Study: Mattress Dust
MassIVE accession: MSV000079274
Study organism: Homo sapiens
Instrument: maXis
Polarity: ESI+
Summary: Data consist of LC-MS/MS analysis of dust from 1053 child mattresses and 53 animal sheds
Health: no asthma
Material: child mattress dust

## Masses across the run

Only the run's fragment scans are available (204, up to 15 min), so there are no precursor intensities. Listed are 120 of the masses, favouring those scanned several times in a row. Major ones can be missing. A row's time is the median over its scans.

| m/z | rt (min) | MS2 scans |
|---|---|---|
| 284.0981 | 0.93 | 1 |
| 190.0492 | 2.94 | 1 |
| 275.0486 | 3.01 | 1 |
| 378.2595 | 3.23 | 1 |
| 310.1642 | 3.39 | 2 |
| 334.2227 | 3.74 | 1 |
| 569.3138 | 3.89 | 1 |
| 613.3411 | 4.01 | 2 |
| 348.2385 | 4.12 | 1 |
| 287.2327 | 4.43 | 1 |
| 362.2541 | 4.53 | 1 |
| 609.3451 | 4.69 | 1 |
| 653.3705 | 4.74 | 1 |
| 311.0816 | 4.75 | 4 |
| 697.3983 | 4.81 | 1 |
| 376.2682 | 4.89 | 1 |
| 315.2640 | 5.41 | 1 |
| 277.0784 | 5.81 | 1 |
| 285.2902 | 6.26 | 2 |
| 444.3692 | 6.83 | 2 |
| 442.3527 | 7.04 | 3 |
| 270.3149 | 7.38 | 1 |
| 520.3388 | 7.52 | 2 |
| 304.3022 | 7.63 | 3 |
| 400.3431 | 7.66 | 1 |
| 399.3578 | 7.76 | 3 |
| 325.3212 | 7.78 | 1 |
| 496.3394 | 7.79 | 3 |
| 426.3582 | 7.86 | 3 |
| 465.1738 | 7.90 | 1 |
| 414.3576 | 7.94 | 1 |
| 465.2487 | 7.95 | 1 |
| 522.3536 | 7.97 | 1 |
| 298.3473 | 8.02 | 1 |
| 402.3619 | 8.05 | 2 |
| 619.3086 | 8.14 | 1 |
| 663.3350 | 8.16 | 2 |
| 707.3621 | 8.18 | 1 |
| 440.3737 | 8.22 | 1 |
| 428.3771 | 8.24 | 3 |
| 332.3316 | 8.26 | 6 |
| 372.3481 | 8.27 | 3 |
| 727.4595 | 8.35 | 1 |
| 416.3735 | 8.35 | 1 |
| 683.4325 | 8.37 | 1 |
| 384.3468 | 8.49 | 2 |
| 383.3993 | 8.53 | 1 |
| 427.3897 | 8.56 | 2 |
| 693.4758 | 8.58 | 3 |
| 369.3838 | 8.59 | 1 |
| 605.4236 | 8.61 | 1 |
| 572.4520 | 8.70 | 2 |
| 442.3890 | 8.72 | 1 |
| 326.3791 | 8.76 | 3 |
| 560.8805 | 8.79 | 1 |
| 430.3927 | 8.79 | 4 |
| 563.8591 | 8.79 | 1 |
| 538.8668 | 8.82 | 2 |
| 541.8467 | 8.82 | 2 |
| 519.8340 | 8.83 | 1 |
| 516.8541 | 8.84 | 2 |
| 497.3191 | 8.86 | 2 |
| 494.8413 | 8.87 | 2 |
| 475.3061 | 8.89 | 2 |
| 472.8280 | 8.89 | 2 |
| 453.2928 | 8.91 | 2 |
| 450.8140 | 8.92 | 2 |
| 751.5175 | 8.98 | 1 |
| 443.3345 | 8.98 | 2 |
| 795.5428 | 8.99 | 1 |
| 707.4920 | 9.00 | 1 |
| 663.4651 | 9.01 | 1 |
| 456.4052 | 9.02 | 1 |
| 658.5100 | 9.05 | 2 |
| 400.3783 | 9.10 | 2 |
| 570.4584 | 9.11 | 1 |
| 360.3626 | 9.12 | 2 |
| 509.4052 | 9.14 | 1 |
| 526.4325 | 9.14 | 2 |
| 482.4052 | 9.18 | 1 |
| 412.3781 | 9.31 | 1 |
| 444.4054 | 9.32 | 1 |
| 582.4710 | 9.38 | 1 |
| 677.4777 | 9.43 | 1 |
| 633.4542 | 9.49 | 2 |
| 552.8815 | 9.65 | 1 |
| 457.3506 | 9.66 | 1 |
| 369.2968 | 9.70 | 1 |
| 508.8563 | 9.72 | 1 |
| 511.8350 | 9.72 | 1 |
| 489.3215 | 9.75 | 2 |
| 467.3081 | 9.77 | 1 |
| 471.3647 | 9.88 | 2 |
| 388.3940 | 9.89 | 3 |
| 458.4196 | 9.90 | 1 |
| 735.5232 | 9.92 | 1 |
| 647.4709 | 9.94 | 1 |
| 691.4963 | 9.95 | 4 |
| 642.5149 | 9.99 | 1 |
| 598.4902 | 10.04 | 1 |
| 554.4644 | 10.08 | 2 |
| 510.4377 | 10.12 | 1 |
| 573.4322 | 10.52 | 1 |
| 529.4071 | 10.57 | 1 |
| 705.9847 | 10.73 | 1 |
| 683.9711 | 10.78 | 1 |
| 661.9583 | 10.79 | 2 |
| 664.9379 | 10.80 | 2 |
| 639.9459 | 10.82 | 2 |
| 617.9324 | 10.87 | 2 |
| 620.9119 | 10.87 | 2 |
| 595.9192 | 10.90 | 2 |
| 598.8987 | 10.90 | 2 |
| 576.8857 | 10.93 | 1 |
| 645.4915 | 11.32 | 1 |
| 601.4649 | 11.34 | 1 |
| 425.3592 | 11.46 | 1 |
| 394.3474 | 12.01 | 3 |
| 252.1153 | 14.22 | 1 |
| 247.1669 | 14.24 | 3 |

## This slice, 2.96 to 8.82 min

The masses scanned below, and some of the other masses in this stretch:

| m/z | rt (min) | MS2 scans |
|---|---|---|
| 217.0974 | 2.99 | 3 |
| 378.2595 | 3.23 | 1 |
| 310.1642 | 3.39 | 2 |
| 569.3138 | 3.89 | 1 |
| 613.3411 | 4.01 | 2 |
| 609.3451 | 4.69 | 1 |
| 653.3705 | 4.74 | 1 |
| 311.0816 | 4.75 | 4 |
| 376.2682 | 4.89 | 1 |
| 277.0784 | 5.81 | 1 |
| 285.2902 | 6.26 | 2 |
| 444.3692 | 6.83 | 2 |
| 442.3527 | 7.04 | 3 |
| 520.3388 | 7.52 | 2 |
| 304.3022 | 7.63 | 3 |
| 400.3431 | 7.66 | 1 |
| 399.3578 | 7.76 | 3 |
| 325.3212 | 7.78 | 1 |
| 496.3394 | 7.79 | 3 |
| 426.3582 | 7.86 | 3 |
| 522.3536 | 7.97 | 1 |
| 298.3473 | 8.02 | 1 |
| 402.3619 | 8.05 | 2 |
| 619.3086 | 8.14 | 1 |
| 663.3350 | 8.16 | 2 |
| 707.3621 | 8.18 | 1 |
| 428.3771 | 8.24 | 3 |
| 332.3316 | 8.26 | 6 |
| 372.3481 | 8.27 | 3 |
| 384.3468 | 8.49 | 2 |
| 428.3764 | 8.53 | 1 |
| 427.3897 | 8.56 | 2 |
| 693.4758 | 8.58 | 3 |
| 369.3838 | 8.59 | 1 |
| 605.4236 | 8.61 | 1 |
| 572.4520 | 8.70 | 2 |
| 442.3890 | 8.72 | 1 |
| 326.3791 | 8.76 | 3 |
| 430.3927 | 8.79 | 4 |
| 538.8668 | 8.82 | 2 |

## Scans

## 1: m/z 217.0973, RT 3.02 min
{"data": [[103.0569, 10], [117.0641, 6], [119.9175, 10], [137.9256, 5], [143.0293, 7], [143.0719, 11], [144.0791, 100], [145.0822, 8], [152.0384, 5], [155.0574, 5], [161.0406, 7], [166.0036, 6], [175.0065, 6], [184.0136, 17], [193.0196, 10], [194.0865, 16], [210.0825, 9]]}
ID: Ion C12H13N2O2+, likely [M+H]+ of C12H12N2O2; structure open. (p = 0.71).
Fragment ions:
- m/z 144.0791 C10H10N+ (loss of C2H3NO2)
- m/z 117.0641 C4H9N2O2+ (loss of C8H4)

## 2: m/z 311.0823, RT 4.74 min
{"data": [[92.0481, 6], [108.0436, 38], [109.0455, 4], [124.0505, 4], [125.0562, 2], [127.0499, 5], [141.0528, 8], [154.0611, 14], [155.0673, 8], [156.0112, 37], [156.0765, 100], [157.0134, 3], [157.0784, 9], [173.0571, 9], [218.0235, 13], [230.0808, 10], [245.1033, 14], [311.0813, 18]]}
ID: [M+H]+ of C12H14N4O4S, probably Sulfadimethoxine, COc1cc(NS(=O)(=O)c2ccc(N)cc2)nc(OC)n1. (p = 0.78). Likely class: Benzene and substituted derivatives.
Fragment ions:
- m/z 311.0813 C12H15N4O4S+ precursor
- m/z 245.1033 C12H13N4O2+ (loss of H2O2S)
- m/z 218.0235 C6H8N3O4S+ (loss of C6H7N)
- m/z 173.0571 C6H9N2O4+ (loss of C6H6N2S)
- m/z 156.0765 C6H10N3O2+ (loss of C6H5NO2S)
- m/z 156.0112 C6H6NO2S+ (loss of C6H9N3O2)
- m/z 154.0611 C6H8N3O2+ (loss of C6H7NO2S)
- m/z 127.0499 C5H7N2O2+ (loss of C7H8N2O2S)
- m/z 108.0436 C6H6NO+
- m/z 92.0481 C6H6N+
Possible structures for C12H14N4O4S [M+H]+ (probability):
- Sulfadimethoxine, COc1cc(NS(=O)(=O)c2ccc(N)cc2)nc(OC)n1, p=0.78
- sulphamoprine, COc1cc(OC)nc(NS(=O)(=O)c2ccc(N)cc2)n1, p=0.09
- Sulfadoxine, COc1ncnc(NS(=O)(=O)c2ccc(N)cc2)c1OC, p=0.05
- something else, p=0.08

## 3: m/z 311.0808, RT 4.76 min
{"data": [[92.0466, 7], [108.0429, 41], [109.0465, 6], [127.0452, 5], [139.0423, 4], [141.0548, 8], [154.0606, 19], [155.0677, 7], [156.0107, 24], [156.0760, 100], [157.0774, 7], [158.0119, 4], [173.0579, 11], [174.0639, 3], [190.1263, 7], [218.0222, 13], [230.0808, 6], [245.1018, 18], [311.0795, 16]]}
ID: [M+H]+ of C12H14N4O4S, probably Sulfadimethoxine, COc1cc(NS(=O)(=O)c2ccc(N)cc2)nc(OC)n1. (p = 0.78). Likely class: Benzene and substituted derivatives.
Fragment ions:
- m/z 311.0795 C12H15N4O4S+ precursor
- m/z 245.1018 C12H13N4O2+ (loss of H2O2S)
- m/z 218.0222 C6H8N3O4S+ (loss of C6H7N)
- m/z 156.0760 C6H10N3O2+ (loss of C6H5NO2S)
- m/z 156.0107 C6H6NO2S+ (loss of C6H9N3O2)
- m/z 154.0606 C6H8N3O2+ (loss of C6H7NO2S)
- m/z 141.0548 C7H9O3+ (loss of C5H6N4OS)
- m/z 139.0423 C4H11O3S+ (loss of C8H4N4O)
Possible structures for C12H14N4O4S [M+H]+ (probability):
- Sulfadimethoxine, COc1cc(NS(=O)(=O)c2ccc(N)cc2)nc(OC)n1, p=0.78
- sulphamoprine, COc1cc(OC)nc(NS(=O)(=O)c2ccc(N)cc2)n1, p=0.09
- Sulfadoxine, COc1ncnc(NS(=O)(=O)c2ccc(N)cc2)c1OC, p=0.05
- something else, p=0.08

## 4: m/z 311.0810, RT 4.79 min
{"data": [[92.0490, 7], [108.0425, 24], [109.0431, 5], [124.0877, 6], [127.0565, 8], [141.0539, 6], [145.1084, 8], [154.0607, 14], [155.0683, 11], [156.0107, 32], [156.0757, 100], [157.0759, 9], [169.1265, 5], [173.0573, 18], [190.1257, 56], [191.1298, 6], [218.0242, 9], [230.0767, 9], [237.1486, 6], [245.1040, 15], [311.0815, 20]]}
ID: [M+H]+ of C12H14N4O4S, probably Sulfadimethoxine, COc1cc(NS(=O)(=O)c2ccc(N)cc2)nc(OC)n1. (p = 0.75). Likely class: Benzene and substituted derivatives.
Fragment ions:
- m/z 311.0815 C12H15N4O4S+ precursor
- m/z 245.1040 C12H13N4O2+ (loss of H2O2S)
- m/z 218.0242 C6H8N3O4S+ (loss of C6H7N)
- m/z 173.0573 C6H9N2O4+ (loss of C6H6N2S)
- m/z 157.0759 C10H9N2+ (loss of C2H6N2O4S)
- m/z 156.0757 C6H10N3O2+ (loss of C6H5NO2S)
- m/z 156.0107 C6H6NO2S+ (loss of C6H9N3O2)
- m/z 154.0607 C6H8N3O2+ (loss of C6H7NO2S)
- m/z 141.0539 C7H9O3+ (loss of C5H6N4OS)
- m/z 127.0565 C7H11S+ (loss of C5H4N4O4)
- m/z 124.0877 C6H10N3+ (loss of C6H5NO4S)
- m/z 92.0490 C6H6N+
Possible structures for C12H14N4O4S [M+H]+ (probability):
- Sulfadimethoxine, COc1cc(NS(=O)(=O)c2ccc(N)cc2)nc(OC)n1, p=0.75
- sulphamoprine, COc1cc(OC)nc(NS(=O)(=O)c2ccc(N)cc2)n1, p=0.09
- Sulfadoxine, COc1ncnc(NS(=O)(=O)c2ccc(N)cc2)c1OC, p=0.05
- something else, p=0.11

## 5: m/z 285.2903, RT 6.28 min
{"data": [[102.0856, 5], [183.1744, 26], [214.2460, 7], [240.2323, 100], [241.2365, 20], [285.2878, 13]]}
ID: [M+H]+ of C17H36N2O; a weak lead is N-[3-(Dimethylamino)propyl]dodecanamide, CCCCCCCCCCCC(=O)NCCCN(C)C or something close to it. (p = 0.53).
Fragment ions:
- m/z 285.2878 C17H37N2O+ precursor
- m/z 240.2323 C15H30NO+ (loss of C2H7N)
- m/z 183.1744 C12H23O+ (loss of C5H14N2)
Possible structures for C17H36N2O [M+H]+ (probability):
- N-[3-(Dimethylamino)propyl]dodecanamide, CCCCCCCCCCCC(=O)NCCCN(C)C, p=0.46
- N-[3-(ethylamino)propyl]dodecanamide, CCCCCCCCCCCC(=O)NCCCNCC, p=0.12
- N-[2-(dimethylamino)ethyl]tridecanamide, CCCCCCCCCCCCC(=O)NCCN(C)C, p=0.12
- something else, p=0.30

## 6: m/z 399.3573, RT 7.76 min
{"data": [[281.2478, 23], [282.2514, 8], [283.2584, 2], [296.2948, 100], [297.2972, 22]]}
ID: Likely pendecamaine, CCCCCCCCCCCCCCCC(=O)NCCC[N+](C)(C)CC(=O)[O-] or a close isomer (C23H46N2O3, [M+H]+). (p = 0.79). Likely class: Carboxylic acids and derivatives.
Fragment ions:
- m/z 296.2948 C19H38NO+ (loss of C4H9NO2)
- m/z 281.2478 C18H33O2+ (loss of C5H14N2O)

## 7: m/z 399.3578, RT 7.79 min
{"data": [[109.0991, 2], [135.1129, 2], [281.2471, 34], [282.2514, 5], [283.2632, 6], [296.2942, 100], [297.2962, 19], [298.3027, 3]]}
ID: Likely pendecamaine, CCCCCCCCCCCCCCCC(=O)NCCC[N+](C)(C)CC(=O)[O-] or a close isomer (C23H46N2O3, [M+H]+). (p = 0.78). Likely class: Carboxylic acids and derivatives.
Fragment ions:
- m/z 296.2942 C19H38NO+ (loss of C4H9NO2)
- m/z 283.2632 C18H35O2+ (loss of C5H12N2O)
- m/z 281.2471 C18H33O2+ (loss of C5H14N2O)

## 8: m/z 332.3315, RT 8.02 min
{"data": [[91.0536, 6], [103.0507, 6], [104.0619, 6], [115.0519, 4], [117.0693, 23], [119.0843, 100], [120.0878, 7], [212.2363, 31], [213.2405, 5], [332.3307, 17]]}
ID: [M]+ of C23H42N; a weak lead is dodecyl-[(4-ethylphenyl)methyl]-dimethylazanium, CCCCCCCCCCCC[N+](C)(C)Cc1ccc(CC)cc1 or something close to it. (p = 0.59).
Fragment ions:
- m/z 332.3307 C23H42N+ precursor
- m/z 212.2363 C14H30N+ (loss of C9H12)
- m/z 119.0843 C9H11+
- m/z 117.0693 C9H9+
- m/z 91.0536 C7H7+

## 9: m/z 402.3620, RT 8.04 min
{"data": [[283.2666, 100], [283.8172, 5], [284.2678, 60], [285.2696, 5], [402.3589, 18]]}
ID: Composition C23H48NO4+; not identified further. This scan alone may not settle the call. Much of the strong signal is not assigned to this ion.

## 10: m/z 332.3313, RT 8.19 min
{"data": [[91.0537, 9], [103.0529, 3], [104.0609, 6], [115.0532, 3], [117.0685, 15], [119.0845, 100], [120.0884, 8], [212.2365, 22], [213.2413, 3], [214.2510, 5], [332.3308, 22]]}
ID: [M]+ of C23H42N; a weak lead is dodecyl-[(4-ethylphenyl)methyl]-dimethylazanium, CCCCCCCCCCCC[N+](C)(C)Cc1ccc(CC)cc1 or something close to it. (p = 0.59).
Fragment ions:
- m/z 332.3308 C23H42N+ precursor
- m/z 214.2510 C14H32N+ (loss of C9H10)
- m/z 212.2365 C14H30N+ (loss of C9H12)
- m/z 119.0845 C9H11+
- m/z 117.0685 C9H9+
- m/z 91.0537 C7H7+

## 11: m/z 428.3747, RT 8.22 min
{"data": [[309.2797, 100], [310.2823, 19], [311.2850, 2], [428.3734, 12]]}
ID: [M]+ of C25H50NO4; a weak lead is CCCCCCCCC=CCCCCCCCC(=O)OCC[N+](C)(CCO)CCO or something close to it. (p = 0.59).
Fragment ions:
- m/z 428.3734 C25H50NO4+ precursor
- m/z 309.2797 C20H37O2+ (loss of C5H13NO2)

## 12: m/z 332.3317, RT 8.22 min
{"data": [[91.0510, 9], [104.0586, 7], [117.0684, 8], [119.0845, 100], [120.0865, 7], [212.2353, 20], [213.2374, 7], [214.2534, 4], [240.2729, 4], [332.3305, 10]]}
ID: Likely dodecyl-[(4-ethylphenyl)methyl]-dimethylazanium, CCCCCCCCCCCC[N+](C)(C)Cc1ccc(CC)cc1 or a close isomer (C23H42N, [M]+). (p = 0.72). Likely class: Benzene and substituted derivatives.
Fragment ions:
- m/z 332.3305 C23H42N+ precursor
- m/z 212.2353 C14H30N+ (loss of C9H12)
- m/z 119.0845 C9H11+
- m/z 117.0684 C9H9+

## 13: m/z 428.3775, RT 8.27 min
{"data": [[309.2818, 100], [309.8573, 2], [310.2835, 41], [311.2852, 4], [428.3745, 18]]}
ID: [M]+ of C25H50NO4; a weak lead is CCCCCCCCC=CCCCCCCCC(=O)OCC[N+](C)(CCO)CCO or something close to it. (p = 0.59).
Fragment ions:
- m/z 428.3745 C25H50NO4+ precursor
- m/z 309.2818 C20H37O2+ (loss of C5H13NO2)

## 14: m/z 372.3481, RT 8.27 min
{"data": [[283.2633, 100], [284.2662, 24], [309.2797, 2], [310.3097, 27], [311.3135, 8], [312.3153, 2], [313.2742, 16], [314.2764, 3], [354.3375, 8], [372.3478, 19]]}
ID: Ion C22H46NO3+, likely [M+H]+ of C22H45NO3; structure open. (p = 0.81).
Fragment ions:
- m/z 372.3478 C22H46NO3+ precursor
- m/z 354.3375 C22H44NO2+ (loss of H2O)
- m/z 313.2742 C19H37O3+ (loss of C3H9N)
- m/z 310.3097 C20H40NO+ (loss of C2H6O2)
- m/z 283.2633 C18H35O2+ (loss of C4H11NO)
Possible structures for C22H46NO3 [M]+ (probability):
- 2-hexadecanoyloxyethyl-(2-hydroxyethyl)-dimethylazanium, CCCCCCCCCCCCCCCC(=O)OCC[N+](C)(C)CCO, p=0.11
- something else, p=0.89

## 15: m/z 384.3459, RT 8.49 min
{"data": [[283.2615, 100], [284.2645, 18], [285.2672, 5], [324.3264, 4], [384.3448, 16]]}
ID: Ion formula probably C23H46NO3+. (p = 0.85).
Fragment ions:
- m/z 384.3448 C23H46NO3+ precursor
- m/z 324.3264 C21H42NO+ (loss of C2H4O2)
- m/z 283.2615 C18H35O2+ (loss of C5H11NO)

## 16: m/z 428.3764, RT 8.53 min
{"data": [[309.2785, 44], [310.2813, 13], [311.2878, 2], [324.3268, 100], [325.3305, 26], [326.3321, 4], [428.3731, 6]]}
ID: Ion C25H50NO4+, likely [M]+ of C25H50NO4; structure open. This scan alone may not settle the call. (p = 0.73).
Fragment ions:
- m/z 428.3731 C25H50NO4+ precursor
- m/z 324.3268 C21H42NO+ (loss of C4H8O3)
- m/z 309.2785 C20H37O2+ (loss of C5H13NO2)
Possible structures for C25H50NO4 [M]+ (probability):
- CCCCCCCCC=CCCCCCCCC(=O)OCC[N+](C)(CCO)CCO, p=0.31
- something else, p=0.69

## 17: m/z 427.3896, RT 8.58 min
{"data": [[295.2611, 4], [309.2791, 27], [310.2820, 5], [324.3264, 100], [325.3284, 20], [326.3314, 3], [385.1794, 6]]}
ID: [M+H]+ of C25H50N2O3; a weak lead is carboxymethyl-dimethyl-[3-(octadecanoylamino)propyl]azanium, CCCCCCCCCCCCCCCCCC(=O)NCCC[N+](C)(C)CC(=O)[O-] or something close to it. (p = 0.66).
Fragment ions:
- m/z 324.3264 C21H42NO+ (loss of C4H9NO2)
- m/z 309.2791 C20H37O2+ (loss of C5H14N2O)

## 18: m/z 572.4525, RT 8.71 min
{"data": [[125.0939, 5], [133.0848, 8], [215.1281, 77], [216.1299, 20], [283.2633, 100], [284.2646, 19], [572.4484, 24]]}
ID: Ion formula probably C32H62NO7+. (p = 0.67).
Fragment ions:
- m/z 572.4484 C32H62NO7+ precursor
- m/z 283.2633 C18H35O2+
- m/z 215.1281 C11H19O4+
Possible structures for C32H62NO7 [M]+ (probability):
- CCCCCCCCCCCCCCCC(=O)OCC[N+](C)(CCO)CCOC(=O)CCCCCCCC(=O)O (in silico), p=0.14
- something else, p=0.86

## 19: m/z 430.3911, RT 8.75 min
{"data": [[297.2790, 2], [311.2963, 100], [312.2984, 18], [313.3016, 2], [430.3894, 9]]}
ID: [M]+ of C25H52NO4; a weak lead is bis(2-hydroxyethyl)-methyl-(2-octadecanoyloxyethyl)azanium, CCCCCCCCCCCCCCCCCC(=O)OCC[N+](C)(CCO)CCO or something close to it. (p = 0.62).
Fragment ions:
- m/z 430.3894 C25H52NO4+ precursor
- m/z 311.2963 C20H39O2+ (loss of C5H13NO2)

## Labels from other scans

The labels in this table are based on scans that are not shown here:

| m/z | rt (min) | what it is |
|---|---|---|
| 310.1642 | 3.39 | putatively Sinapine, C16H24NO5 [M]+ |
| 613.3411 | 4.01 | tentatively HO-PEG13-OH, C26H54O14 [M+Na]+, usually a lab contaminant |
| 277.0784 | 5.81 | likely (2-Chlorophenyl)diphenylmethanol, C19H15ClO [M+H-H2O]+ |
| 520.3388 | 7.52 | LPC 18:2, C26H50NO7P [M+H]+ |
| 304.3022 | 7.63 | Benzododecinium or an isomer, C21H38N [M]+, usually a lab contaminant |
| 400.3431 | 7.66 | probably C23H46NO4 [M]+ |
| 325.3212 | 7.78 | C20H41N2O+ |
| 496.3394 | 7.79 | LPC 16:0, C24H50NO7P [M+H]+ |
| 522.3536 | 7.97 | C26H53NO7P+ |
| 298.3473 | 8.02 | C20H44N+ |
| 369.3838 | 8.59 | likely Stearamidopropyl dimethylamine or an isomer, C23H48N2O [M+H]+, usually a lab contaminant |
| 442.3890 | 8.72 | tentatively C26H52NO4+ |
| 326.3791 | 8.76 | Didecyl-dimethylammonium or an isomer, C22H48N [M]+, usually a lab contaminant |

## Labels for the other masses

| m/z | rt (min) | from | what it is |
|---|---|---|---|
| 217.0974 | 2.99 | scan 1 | probably C12H12N2O2 [M+H]+ |
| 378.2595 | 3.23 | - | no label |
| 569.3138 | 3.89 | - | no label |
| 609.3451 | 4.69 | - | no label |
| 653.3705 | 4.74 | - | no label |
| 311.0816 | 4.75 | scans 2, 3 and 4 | likely Sulfadimethoxine, C12H14N4O4S [M+H]+, often an added standard |
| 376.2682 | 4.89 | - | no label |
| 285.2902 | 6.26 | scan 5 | tentatively N-[3-(Dimethylamino)propyl]dodecanamide or an isomer, C17H36N2O [M+H]+, usually a lab contaminant |
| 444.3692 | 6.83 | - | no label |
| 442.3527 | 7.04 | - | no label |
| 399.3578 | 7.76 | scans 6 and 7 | likely pendecamaine or an isomer, C23H46N2O3 [M+H]+, usually a lab contaminant |
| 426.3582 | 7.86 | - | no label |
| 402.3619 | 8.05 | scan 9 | probably C23H48NO4+ (the spectrum may be mixed) |
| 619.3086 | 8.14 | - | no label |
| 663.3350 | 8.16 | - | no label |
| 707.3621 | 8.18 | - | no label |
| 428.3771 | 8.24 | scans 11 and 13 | tentatively CCCCCCCCC=CCCCCCCCC(=O)OCC[N+](C)(CCO)CCO or an isomer, C25H50NO4 [M]+, usually a lab contaminant |
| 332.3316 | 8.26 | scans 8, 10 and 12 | likely dodecyl-[(4-ethylphenyl)methyl]-dimethylazanium or an isomer, C23H42N [M]+, usually a lab contaminant |
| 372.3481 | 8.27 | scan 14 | probably C22H45NO3 [M+H]+ |
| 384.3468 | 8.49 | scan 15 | tentatively C23H46NO3+ |
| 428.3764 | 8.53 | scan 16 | probably C25H50NO4 [M]+ |
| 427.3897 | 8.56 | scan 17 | tentatively carboxymethyl-dimethyl-[3-(octadecanoylamino)propyl]azanium or an isomer, C25H50N2O3 [M+H]+, usually a lab contaminant |
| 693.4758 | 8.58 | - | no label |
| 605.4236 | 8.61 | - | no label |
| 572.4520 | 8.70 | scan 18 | tentatively C32H62NO7+ |
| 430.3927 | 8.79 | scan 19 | tentatively bis(2-hydroxyethyl)-methyl-(2-octadecanoyloxyethyl)azanium or an isomer, C25H52NO4 [M]+, usually a lab contaminant |
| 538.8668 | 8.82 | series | likely an ethoxylated polymer, in a series with steps of C2H4O |